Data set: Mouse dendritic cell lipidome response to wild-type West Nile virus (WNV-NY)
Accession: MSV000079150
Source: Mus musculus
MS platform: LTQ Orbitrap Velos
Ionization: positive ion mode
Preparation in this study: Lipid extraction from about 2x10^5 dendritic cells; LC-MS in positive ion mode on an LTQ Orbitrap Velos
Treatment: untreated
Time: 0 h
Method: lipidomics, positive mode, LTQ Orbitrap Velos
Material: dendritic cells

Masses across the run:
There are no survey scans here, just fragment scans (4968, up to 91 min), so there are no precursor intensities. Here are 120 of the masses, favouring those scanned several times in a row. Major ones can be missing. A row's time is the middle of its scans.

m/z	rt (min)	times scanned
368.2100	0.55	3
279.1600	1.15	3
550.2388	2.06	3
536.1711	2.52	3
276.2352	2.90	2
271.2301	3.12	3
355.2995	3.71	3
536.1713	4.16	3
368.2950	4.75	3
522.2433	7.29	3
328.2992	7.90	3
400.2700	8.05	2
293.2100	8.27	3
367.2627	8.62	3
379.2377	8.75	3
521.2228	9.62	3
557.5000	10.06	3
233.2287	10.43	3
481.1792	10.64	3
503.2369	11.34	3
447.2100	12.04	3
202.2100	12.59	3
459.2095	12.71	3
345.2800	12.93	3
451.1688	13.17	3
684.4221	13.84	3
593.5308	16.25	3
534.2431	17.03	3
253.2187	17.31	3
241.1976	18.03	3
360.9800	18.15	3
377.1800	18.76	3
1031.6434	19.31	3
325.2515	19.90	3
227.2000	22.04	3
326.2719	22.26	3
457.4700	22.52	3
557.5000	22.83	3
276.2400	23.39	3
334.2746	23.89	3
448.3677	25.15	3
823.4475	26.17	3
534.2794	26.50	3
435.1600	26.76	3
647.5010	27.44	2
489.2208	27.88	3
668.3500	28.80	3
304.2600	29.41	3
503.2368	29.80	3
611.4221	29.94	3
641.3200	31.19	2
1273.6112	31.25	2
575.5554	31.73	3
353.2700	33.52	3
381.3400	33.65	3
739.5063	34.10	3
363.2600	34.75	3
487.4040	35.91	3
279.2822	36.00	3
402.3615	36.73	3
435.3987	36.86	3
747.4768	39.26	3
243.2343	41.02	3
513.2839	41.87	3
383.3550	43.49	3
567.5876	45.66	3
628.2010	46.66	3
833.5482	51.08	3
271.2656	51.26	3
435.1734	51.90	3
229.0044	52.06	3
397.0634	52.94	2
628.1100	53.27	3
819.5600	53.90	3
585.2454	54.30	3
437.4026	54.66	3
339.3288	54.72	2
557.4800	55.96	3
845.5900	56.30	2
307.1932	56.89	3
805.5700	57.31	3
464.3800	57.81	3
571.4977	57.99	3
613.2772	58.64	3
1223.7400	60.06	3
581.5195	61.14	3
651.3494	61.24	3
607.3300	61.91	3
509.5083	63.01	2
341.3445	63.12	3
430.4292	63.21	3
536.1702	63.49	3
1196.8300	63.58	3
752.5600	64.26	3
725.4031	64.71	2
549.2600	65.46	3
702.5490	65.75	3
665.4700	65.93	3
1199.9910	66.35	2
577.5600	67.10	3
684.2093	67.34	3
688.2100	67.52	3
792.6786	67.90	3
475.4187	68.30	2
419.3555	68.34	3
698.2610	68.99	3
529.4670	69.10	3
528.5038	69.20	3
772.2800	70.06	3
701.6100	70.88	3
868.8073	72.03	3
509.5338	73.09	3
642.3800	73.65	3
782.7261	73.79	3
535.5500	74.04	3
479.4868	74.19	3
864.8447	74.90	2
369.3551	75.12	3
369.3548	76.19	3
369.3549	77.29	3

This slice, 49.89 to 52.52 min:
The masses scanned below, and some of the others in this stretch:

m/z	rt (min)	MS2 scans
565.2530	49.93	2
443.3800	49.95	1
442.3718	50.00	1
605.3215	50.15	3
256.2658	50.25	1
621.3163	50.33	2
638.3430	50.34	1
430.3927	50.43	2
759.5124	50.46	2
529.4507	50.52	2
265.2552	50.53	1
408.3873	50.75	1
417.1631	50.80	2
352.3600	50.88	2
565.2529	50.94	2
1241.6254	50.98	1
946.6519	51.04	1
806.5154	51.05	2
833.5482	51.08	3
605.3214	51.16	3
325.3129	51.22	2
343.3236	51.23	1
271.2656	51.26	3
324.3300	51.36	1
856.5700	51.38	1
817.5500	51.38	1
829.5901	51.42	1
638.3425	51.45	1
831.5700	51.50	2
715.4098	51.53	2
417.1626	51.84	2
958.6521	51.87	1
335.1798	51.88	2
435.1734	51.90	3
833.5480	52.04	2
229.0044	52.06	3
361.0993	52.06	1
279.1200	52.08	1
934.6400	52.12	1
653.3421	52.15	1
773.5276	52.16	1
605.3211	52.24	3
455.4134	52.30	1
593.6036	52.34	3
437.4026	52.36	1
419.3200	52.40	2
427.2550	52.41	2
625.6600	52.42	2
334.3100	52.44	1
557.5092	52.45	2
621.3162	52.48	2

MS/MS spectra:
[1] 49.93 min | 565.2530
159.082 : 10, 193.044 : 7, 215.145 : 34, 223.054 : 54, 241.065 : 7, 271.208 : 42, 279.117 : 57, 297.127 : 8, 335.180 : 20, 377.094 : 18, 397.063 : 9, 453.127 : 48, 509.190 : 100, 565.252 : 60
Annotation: Best ion formula, uncertain: C29H43O7P2+.
Annotated peaks: 159.082 = C11H11O+ | 215.145 = C15H19O+ | 223.054 = C11H12O3P+ | 241.065 = C11H14O4P+ | 271.208 = C19H27O+ | 279.117 = C15H20O3P+ | 297.127 = C15H22O4P+ | 335.180 = C19H28O3P+ | 377.094 = C15H23O7P2+ | 397.063 = C17H19O7P2+ | 453.127 = C21H27O7P2+ | 509.190 = C25H35O7P2+ loss of C4H8 | 565.252 = precursor

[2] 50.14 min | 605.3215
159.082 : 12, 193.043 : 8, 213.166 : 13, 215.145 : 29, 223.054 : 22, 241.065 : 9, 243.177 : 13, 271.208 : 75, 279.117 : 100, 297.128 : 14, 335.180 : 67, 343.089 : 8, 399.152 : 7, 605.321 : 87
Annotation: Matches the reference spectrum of Bis (2,4-di-tert-butylphenyl) pentaerythritol diphosphite. Formula C33H50O6P2, ion [M+H]+, structure CC(C)(C)c1ccc(OP2OCC3(CO2)COP(Oc2ccc(C(C)(C)C)cc2C(C)(C)C)OC3)c(C(C)(C)C)c1.
Annotated peaks: 159.082 = C11H11O+ | 213.166 = C16H21+ | 215.145 = C15H19O+ | 223.054 = C11H12O3P+ | 243.177 = C17H23O+ | 271.208 = C19H27O+ | 279.117 = C15H20O3P+ | 335.180 = C19H28O3P+ | 605.321 = precursor

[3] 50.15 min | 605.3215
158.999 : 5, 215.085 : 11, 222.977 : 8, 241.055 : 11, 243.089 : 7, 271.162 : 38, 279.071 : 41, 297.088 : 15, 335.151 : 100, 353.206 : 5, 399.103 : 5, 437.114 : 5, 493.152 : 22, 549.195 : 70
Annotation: Composition C33H51O6P2+; not identified further. This scan alone may not settle the call.

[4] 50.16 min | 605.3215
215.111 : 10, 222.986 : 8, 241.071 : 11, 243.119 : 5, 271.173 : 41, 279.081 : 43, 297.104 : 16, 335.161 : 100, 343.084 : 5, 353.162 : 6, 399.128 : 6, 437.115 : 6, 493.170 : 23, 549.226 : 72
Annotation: Composition C33H51O6P2+; not identified further. This scan alone may not settle the call.

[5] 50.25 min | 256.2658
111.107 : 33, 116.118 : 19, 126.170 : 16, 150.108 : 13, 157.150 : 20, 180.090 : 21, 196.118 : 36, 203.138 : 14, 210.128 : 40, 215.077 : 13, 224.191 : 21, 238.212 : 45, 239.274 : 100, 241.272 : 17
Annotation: Best ion formula, uncertain: C16H34NO+. Much of the strong signal is not assigned to this ion.

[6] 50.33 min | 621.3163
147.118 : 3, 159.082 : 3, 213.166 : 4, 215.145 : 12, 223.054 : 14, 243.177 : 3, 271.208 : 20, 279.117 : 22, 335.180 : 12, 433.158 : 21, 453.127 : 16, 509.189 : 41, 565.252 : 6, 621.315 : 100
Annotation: C33H51O7P2+; most likely C33H50O7P2 as [M+H]+. No structure assigned. Class: Benzene and substituted derivatives.
Annotated peaks: 147.118 = C11H15+ | 159.082 = C11H11O+ | 213.166 = C16H21+ | 215.145 = C15H19O+ | 223.054 = C11H12O3P+ | 243.177 = C17H23O+ | 271.208 = C19H27O+ | 279.117 = C15H20O3P+ | 335.180 = C19H28O3P+ | 433.158 = C19H31O7P2+ | 453.127 = C21H27O7P2+ | 509.189 = C25H35O7P2+ | 565.252 = C29H43O7P2+ loss of C4H8 | 621.315 = precursor

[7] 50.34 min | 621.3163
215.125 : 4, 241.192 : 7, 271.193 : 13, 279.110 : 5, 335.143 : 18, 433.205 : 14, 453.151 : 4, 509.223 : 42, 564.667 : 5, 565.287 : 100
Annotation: C33H51O7P2+; most likely C33H50O7P2 as [M+H]+. No structure assigned. Class: Benzene and substituted derivatives. This scan alone may not settle the call.
Annotated peaks: 271.193 = C15H27O4+ | 335.143 = C18H24O4P+ | 565.287 = C30H47O6P2+ loss of C3H4O
Chance of each structure for C33H50O7P2 [M+H]+: CC(C)(C)c1ccc(OP2OCC3(CO2)COP(=O)(Oc2ccc(C(C)(C)C)cc2C(C)(C)C)OC3)c(C(C)(C)C)c1, p=0.29 | CC(C)(C)c1ccc(OP2(=O)OCC3(CO2)COP(=O)(c2ccc(C(C)(C)C)cc2C(C)(C)C)OC3)c(C(C)(C)C)c1 (in silico), p=0.03 | none of these, p=0.68

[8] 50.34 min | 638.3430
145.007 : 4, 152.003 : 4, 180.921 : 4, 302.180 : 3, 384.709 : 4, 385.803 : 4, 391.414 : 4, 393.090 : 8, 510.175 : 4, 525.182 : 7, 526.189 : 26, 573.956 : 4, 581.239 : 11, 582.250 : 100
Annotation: Best ion formula, uncertain: C33H54NO7P2+. This ion alone may not settle the call. Much of the strong signal is not assigned to this ion.

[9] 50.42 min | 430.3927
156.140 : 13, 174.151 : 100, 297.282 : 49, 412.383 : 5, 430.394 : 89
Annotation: C25H52NO4+; most likely C25H51NO4 as [M+H]+. No structure assigned. Class: Fatty Acyls.
Annotated peaks: 156.140 = C9H18NO+ | 174.151 = C9H20NO2+ | 297.282 = C19H37O2+ | 412.383 = C25H50NO3+ loss of H2O | 430.394 = precursor
Chance of each structure for C25H51NO4 [M+H]+: CCCCCCCCCCCCCCCC(=O)OC(C)CN(CC(C)O)CC(C)O (in silico), p=0.17 | none of these, p=0.83

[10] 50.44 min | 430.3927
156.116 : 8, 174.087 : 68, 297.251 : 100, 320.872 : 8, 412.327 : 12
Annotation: Composition C25H52NO4+; not identified further. This scan alone may not settle the call.

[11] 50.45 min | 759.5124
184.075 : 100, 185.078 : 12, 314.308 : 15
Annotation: Tentative formulas, best first: C36H77N2O10P2+, score 0.37. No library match.

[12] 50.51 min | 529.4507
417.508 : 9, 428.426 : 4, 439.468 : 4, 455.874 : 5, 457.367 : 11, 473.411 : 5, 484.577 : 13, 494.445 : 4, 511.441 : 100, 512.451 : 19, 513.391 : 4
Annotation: Best ion formula, uncertain: C31H61O6+.
Annotated peaks: 511.441 = C31H59O5+ loss of H2O

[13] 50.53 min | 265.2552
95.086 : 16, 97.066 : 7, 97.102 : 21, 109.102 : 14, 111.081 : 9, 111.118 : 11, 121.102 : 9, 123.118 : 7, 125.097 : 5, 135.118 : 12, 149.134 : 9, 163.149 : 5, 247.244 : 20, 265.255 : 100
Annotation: Composition C18H33O+; not identified further. Class: Fatty Acyls.
Annotated peaks: 95.086 = C7H11+ | 97.066 = C6H9O+ | 97.102 = C7H13+ | 109.102 = C8H13+ | 111.081 = C7H11O+ | 111.118 = C8H15+ | 121.102 = C9H13+ | 123.118 = C9H15+ | 125.097 = C8H13O+ | 135.118 = C10H15+ | 149.134 = C11H17+ | 163.149 = C12H19+ | 247.244 = C18H31+ loss of H2O | 265.255 = precursor

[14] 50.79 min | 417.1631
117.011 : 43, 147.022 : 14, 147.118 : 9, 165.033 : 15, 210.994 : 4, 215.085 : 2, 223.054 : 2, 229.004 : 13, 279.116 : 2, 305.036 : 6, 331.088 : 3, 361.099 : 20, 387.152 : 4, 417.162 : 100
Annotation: [M+H]+ of C19H30O6P2; a weak lead is CC(C)(C)c1ccc(OP2OCC3(COP(O)OC3)CO2)c(C(C)(C)C)c1 or something close to it.
Annotated peaks: 147.022 = C5H8O3P+ | 147.118 = C11H15+ | 210.994 = C5H9O5P2+ | 215.085 = C10H16O3P+ | 223.054 = C11H12O3P+ | 229.004 = C5H11O6P2+ | 279.116 = C15H20O3P+ | 305.036 = C11H15O6P2+ | 331.088 = C14H21O5P2+ loss of C5H10O | 361.099 = C15H23O6P2+ loss of C4H8 | 387.152 = C18H29O5P2+ loss of CH2O | 417.162 = precursor
Chance of each structure for C19H30O6P2 [M+H]+: CC(C)(C)c1ccc(OP2OCC3(COP(O)OC3)CO2)c(C(C)(C)C)c1, p=0.35 | CC(C)(C)c1cccc(C(C)(C)C)c1OP1OCC2(COP(O)OC2)CO1 (in silico), p=0.03 | none of these, p=0.62

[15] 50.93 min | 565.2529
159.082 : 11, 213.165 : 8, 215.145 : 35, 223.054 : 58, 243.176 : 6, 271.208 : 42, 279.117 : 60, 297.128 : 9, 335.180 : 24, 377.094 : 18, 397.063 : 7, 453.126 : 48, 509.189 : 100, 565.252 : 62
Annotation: Best ion formula, uncertain: C29H43O7P2+.
Annotated peaks: 159.082 = C11H11O+ | 213.165 = C16H21+ | 215.145 = C15H19O+ | 223.054 = C11H12O3P+ | 243.176 = C17H23O+ | 271.208 = C19H27O+ | 279.117 = C15H20O3P+ | 297.128 = C15H22O4P+ | 335.180 = C19H28O3P+ | 377.094 = C15H23O7P2+ | 397.063 = C17H19O7P2+ | 453.126 = C21H27O7P2+ | 509.189 = C25H35O7P2+ loss of C4H8 | 565.252 = precursor

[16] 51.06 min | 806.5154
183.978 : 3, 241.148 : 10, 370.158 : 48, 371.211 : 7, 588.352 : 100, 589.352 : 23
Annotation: C48H69N3NaO6+; most likely C48H69N3O6 as [M+Na]+. No structure assigned. Class: Benzene and substituted derivatives. This scan alone may not settle the call.
Annotated peaks: 371.211 = C23H28N2NaO+ | 588.352 = C38H47NNaO3+

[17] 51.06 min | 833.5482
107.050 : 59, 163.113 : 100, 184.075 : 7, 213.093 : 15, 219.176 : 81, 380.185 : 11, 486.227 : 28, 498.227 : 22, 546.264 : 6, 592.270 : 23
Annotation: Fragments with one fitting formula: 163.113 C11H15O+, 107.050 C7H7O+. No confident formula. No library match.

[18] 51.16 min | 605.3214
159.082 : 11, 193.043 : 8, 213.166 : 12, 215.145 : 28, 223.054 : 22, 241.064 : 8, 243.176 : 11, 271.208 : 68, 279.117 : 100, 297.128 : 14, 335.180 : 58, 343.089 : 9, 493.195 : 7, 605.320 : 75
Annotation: C33H50O6P2, seen as [M+H]+. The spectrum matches Bis (2,4-di-tert-butylphenyl) pentaerythritol diphosphite, CC(C)(C)c1ccc(OP2OCC3(CO2)COP(Oc2ccc(C(C)(C)C)cc2C(C)(C)C)OC3)c(C(C)(C)C)c1 (MSI level 2).
Annotated peaks: 159.082 = C11H11O+ | 213.166 = C16H21+ | 215.145 = C15H19O+ | 223.054 = C11H12O3P+ | 243.176 = C17H23O+ | 271.208 = C19H27O+ | 279.117 = C15H20O3P+ | 335.180 = C19H28O3P+ | 605.320 = precursor

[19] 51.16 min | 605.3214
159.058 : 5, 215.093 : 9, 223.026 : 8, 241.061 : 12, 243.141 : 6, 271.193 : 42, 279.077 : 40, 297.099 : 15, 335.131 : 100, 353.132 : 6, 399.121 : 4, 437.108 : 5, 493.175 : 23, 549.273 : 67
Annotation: Composition C33H51O6P2+; not identified further. This scan alone may not settle the call.

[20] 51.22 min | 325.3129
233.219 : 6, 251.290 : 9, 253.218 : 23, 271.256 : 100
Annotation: Composition C21H41O2+; not identified further. This scan alone may not settle the call. Much of the strong signal is not assigned to this ion.

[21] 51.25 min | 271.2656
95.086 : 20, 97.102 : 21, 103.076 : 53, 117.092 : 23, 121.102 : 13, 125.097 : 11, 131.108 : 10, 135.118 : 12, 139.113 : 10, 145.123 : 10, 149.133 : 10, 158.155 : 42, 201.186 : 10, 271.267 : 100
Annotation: C17H35O2+; most likely C17H34O2 as [M+H]+. No structure assigned. Class: Fatty Acyls.
Annotated peaks: 95.086 = C7H11+ | 97.102 = C7H13+ | 103.076 = C5H11O2+ | 117.092 = C6H13O2+ | 121.102 = C9H13+ | 125.097 = C8H13O+ | 131.108 = C7H15O2+ | 135.118 = C10H15+ | 139.113 = C9H15O+ | 145.123 = C8H17O2+ | 149.133 = C11H17+ | 201.186 = C12H25O2+ loss of C5H10 | 271.267 = precursor

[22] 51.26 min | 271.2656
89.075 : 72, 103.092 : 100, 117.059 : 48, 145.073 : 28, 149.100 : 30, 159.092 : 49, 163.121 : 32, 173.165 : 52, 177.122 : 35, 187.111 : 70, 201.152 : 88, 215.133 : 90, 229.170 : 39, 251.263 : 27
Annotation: Best ion formula, uncertain: C17H35O2+. Much of the strong signal is not assigned to this ion.

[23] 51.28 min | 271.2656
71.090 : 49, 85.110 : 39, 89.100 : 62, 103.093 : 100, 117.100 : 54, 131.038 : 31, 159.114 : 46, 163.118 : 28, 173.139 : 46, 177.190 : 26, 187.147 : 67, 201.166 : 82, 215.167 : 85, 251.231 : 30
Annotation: Composition C17H35O2+; not identified further. This scan alone may not settle the call. Much of the strong signal is not assigned to this ion.

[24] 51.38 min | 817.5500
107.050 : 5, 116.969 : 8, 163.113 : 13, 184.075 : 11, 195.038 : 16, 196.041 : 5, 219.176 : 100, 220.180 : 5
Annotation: Fragments with one fitting formula: 163.113 C11H15O+, 107.050 C7H7O+. No confident formula. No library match.

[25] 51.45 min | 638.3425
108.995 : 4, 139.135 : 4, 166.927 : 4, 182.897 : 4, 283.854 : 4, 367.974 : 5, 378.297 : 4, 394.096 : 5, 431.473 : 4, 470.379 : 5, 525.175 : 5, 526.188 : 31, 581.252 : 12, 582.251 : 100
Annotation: Best ion formula, uncertain: C33H54NO7P2+. This ion alone may not settle the call. Much of the strong signal is not assigned to this ion.

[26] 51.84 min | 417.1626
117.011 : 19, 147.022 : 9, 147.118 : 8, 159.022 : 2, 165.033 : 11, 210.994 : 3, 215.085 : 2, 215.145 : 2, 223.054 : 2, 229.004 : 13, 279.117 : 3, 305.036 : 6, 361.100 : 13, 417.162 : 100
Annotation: [M+H]+ of C19H30O6P2; a weak lead is CC(C)(C)c1ccc(OP2OCC3(COP(O)OC3)CO2)c(C(C)(C)C)c1 or something close to it.
Annotated peaks: 147.022 = C5H8O3P+ | 147.118 = C11H15+ | 159.022 = C6H8O3P+ | 210.994 = C5H9O5P2+ | 215.085 = C10H16O3P+ | 215.145 = C15H19O+ | 223.054 = C11H12O3P+ | 229.004 = C5H11O6P2+ | 279.117 = C15H20O3P+ | 305.036 = C11H15O6P2+ | 361.100 = C15H23O6P2+ loss of C4H8 | 417.162 = precursor
Chance of each structure for C19H30O6P2 [M+H]+: CC(C)(C)c1ccc(OP2OCC3(COP(O)OC3)CO2)c(C(C)(C)C)c1, p=0.35 | CC(C)(C)c1cccc(C(C)(C)C)c1OP1OCC2(COP(O)OC2)CO1 (in silico), p=0.03 | none of these, p=0.62

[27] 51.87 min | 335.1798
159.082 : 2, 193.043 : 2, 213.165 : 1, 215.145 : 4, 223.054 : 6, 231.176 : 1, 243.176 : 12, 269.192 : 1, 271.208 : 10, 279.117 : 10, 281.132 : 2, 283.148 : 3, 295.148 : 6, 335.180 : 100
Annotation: Neutral losses: C4H8 to 279.117. Tentative formulas, best first: C20H28ClO2+, score 0.36. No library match.

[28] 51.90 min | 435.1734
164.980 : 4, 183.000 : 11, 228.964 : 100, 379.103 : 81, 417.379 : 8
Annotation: Composition C19H33O7P2+; not identified further. This scan alone may not settle the call.

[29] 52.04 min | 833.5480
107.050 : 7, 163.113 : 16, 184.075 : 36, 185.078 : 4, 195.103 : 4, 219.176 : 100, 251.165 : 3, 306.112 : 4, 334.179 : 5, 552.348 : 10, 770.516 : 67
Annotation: Fragments with one fitting formula: 163.113 C11H15O+, 107.050 C7H7O+. No confident formula. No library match.

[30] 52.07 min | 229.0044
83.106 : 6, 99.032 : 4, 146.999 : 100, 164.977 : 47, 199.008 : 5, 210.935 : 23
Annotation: Tentative formulas, best first: C6H5N4O4S+, score 0.69. The first would be C6H4N4O4S as [M+H]+. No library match.

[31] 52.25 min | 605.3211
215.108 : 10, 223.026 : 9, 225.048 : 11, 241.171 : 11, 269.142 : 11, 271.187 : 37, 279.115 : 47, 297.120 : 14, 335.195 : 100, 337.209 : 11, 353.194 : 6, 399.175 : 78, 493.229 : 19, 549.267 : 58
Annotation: Composition C33H51O6P2+; not identified further. This scan alone may not settle the call.

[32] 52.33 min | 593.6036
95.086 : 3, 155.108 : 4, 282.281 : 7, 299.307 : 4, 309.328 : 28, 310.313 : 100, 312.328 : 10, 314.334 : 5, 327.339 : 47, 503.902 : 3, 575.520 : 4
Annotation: Likely CCCCCCCCCCCCCCCCCC(=O)NCCNC(=O)CCCCCCCCCCCCCCCCC or a close isomer (C38H76N2O2, [M+H]+). Class: Fatty Acyls.
Annotated peaks: 155.108 = C9H15O2+ | 282.281 = C18H36NO+ | 309.328 = C20H41N2+ | 310.313 = C20H40NO+ | 312.328 = C20H42NO+ | 327.339 = C20H43N2O+

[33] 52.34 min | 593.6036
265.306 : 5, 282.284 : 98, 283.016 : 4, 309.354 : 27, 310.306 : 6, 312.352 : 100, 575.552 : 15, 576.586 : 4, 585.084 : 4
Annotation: Best ion formula, uncertain: C38H77N2O2+.
Annotated peaks: 309.354 = C22H45+
Chance of each structure for C38H76N2O2 [M+H]+: CCCCCCCCCCCCCCCCCC(=O)NCCNC(=O)CCCCCCCCCCCCCCCCC, p=0.17 | none of these, p=0.83

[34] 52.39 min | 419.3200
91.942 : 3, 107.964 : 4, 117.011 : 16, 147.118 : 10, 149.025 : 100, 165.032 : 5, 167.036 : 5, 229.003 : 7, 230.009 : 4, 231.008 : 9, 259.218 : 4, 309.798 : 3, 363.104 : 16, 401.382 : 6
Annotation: C26H43O4+; most likely C26H42O4 as [M+H]+. No structure assigned. Class: Benzene and substituted derivatives. This scan alone may not settle the call.
Annotated peaks: 147.118 = C11H15+ | 149.025 = C8H5O3+ | 167.036 = C8H7O4+

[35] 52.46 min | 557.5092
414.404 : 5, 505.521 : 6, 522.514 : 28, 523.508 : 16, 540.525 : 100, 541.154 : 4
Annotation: Composition C36H65N2O2+; not identified further. This scan alone may not settle the call. Much of the strong signal is not assigned to this ion.

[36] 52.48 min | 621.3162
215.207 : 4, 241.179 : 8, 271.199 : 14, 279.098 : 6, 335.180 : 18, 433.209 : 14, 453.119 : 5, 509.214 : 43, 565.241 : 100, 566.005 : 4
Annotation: Composition C33H51O7P2+; not identified further. This scan alone may not settle the call. Much of the strong signal is not assigned to this ion.

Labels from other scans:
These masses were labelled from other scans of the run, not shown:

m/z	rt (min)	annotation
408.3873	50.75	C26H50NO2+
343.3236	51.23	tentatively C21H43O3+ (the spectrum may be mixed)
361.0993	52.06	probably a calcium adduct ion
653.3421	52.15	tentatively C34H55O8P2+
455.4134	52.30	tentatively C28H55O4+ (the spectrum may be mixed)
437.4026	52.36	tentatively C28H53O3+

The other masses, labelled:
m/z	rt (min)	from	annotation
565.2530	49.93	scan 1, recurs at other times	tentatively C29H43O7P2+ (perhaps background, or a peak's tail)
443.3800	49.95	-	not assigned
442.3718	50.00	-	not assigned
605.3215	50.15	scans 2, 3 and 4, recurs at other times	putatively Bis (2,4-di-tert-butylphenyl) pentaerythritol diphosphite, C33H50O6P2 [M+H]+, usually a lab contaminant (perhaps background, or a peak's tail)
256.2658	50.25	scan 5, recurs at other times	tentatively C16H34NO+ (the spectrum may be mixed) (perhaps background, or a peak's tail)
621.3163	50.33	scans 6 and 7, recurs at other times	probably C33H50O7P2 [M+H]+ (perhaps background, or a peak's tail)
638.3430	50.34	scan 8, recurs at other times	tentatively C33H54NO7P2+ (the spectrum may be mixed) (perhaps background, or a peak's tail)
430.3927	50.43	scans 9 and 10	probably C25H51NO4 [M+H]+
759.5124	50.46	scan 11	not assigned
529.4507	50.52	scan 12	tentatively C31H61O6+
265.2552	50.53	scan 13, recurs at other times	C18H33O+ (perhaps background, or a peak's tail)
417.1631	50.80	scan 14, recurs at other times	tentatively CC(C)(C)c1ccc(OP2OCC3(COP(O)OC3)CO2)c(C(C)(C)C)c1 or an isomer, C19H30O6P2 [M+H]+, usually a lab contaminant (perhaps background, or a peak's tail)
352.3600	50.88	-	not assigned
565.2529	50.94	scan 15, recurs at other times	tentatively C29H43O7P2+ (perhaps background, or a peak's tail)
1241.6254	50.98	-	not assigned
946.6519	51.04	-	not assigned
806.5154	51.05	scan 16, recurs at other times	probably C48H69N3O6 [M+Na]+ (perhaps background, or a peak's tail)
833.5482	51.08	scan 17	not assigned
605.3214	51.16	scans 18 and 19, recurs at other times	putatively Bis (2,4-di-tert-butylphenyl) pentaerythritol diphosphite, C33H50O6P2 [M+H]+, usually a lab contaminant (perhaps background, or a peak's tail)
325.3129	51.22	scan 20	probably C21H41O2+ (the spectrum may be mixed)
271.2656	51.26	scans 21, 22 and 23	probably C17H34O2 [M+H]+
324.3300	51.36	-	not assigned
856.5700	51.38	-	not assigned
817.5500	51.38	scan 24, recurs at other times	not assigned (perhaps background, or a peak's tail)
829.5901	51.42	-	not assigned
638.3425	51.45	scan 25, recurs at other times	tentatively C33H54NO7P2+ (the spectrum may be mixed) (perhaps background, or a peak's tail)
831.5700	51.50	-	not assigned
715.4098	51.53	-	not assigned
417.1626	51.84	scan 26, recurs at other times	tentatively CC(C)(C)c1ccc(OP2OCC3(COP(O)OC3)CO2)c(C(C)(C)C)c1 or an isomer, C19H30O6P2 [M+H]+, usually a lab contaminant (perhaps background, or a peak's tail)
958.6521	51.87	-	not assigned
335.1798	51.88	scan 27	not assigned
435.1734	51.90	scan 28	probably C19H33O7P2+
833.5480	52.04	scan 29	not assigned
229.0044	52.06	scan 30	not assigned
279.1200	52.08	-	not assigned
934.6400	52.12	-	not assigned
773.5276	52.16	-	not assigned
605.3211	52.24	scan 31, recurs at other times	probably C33H51O6P2+ (perhaps background, or a peak's tail)
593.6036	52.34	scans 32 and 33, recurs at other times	likely CCCCCCCCCCCCCCCCCC(=O)NCCNC(=O)CCCCCCCCCCCCCCCCC or an isomer, C38H76N2O2 [M+H]+, usually a lab contaminant (perhaps background, or a peak's tail)
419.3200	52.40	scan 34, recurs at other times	probably C26H42O4 [M+H]+ (perhaps background, or a peak's tail)
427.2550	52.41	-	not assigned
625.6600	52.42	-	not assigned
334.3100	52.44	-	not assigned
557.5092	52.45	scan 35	probably C36H65N2O2+ (the spectrum may be mixed)
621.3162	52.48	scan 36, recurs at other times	probably C33H51O7P2+ (the spectrum may be mixed) (perhaps background, or a peak's tail)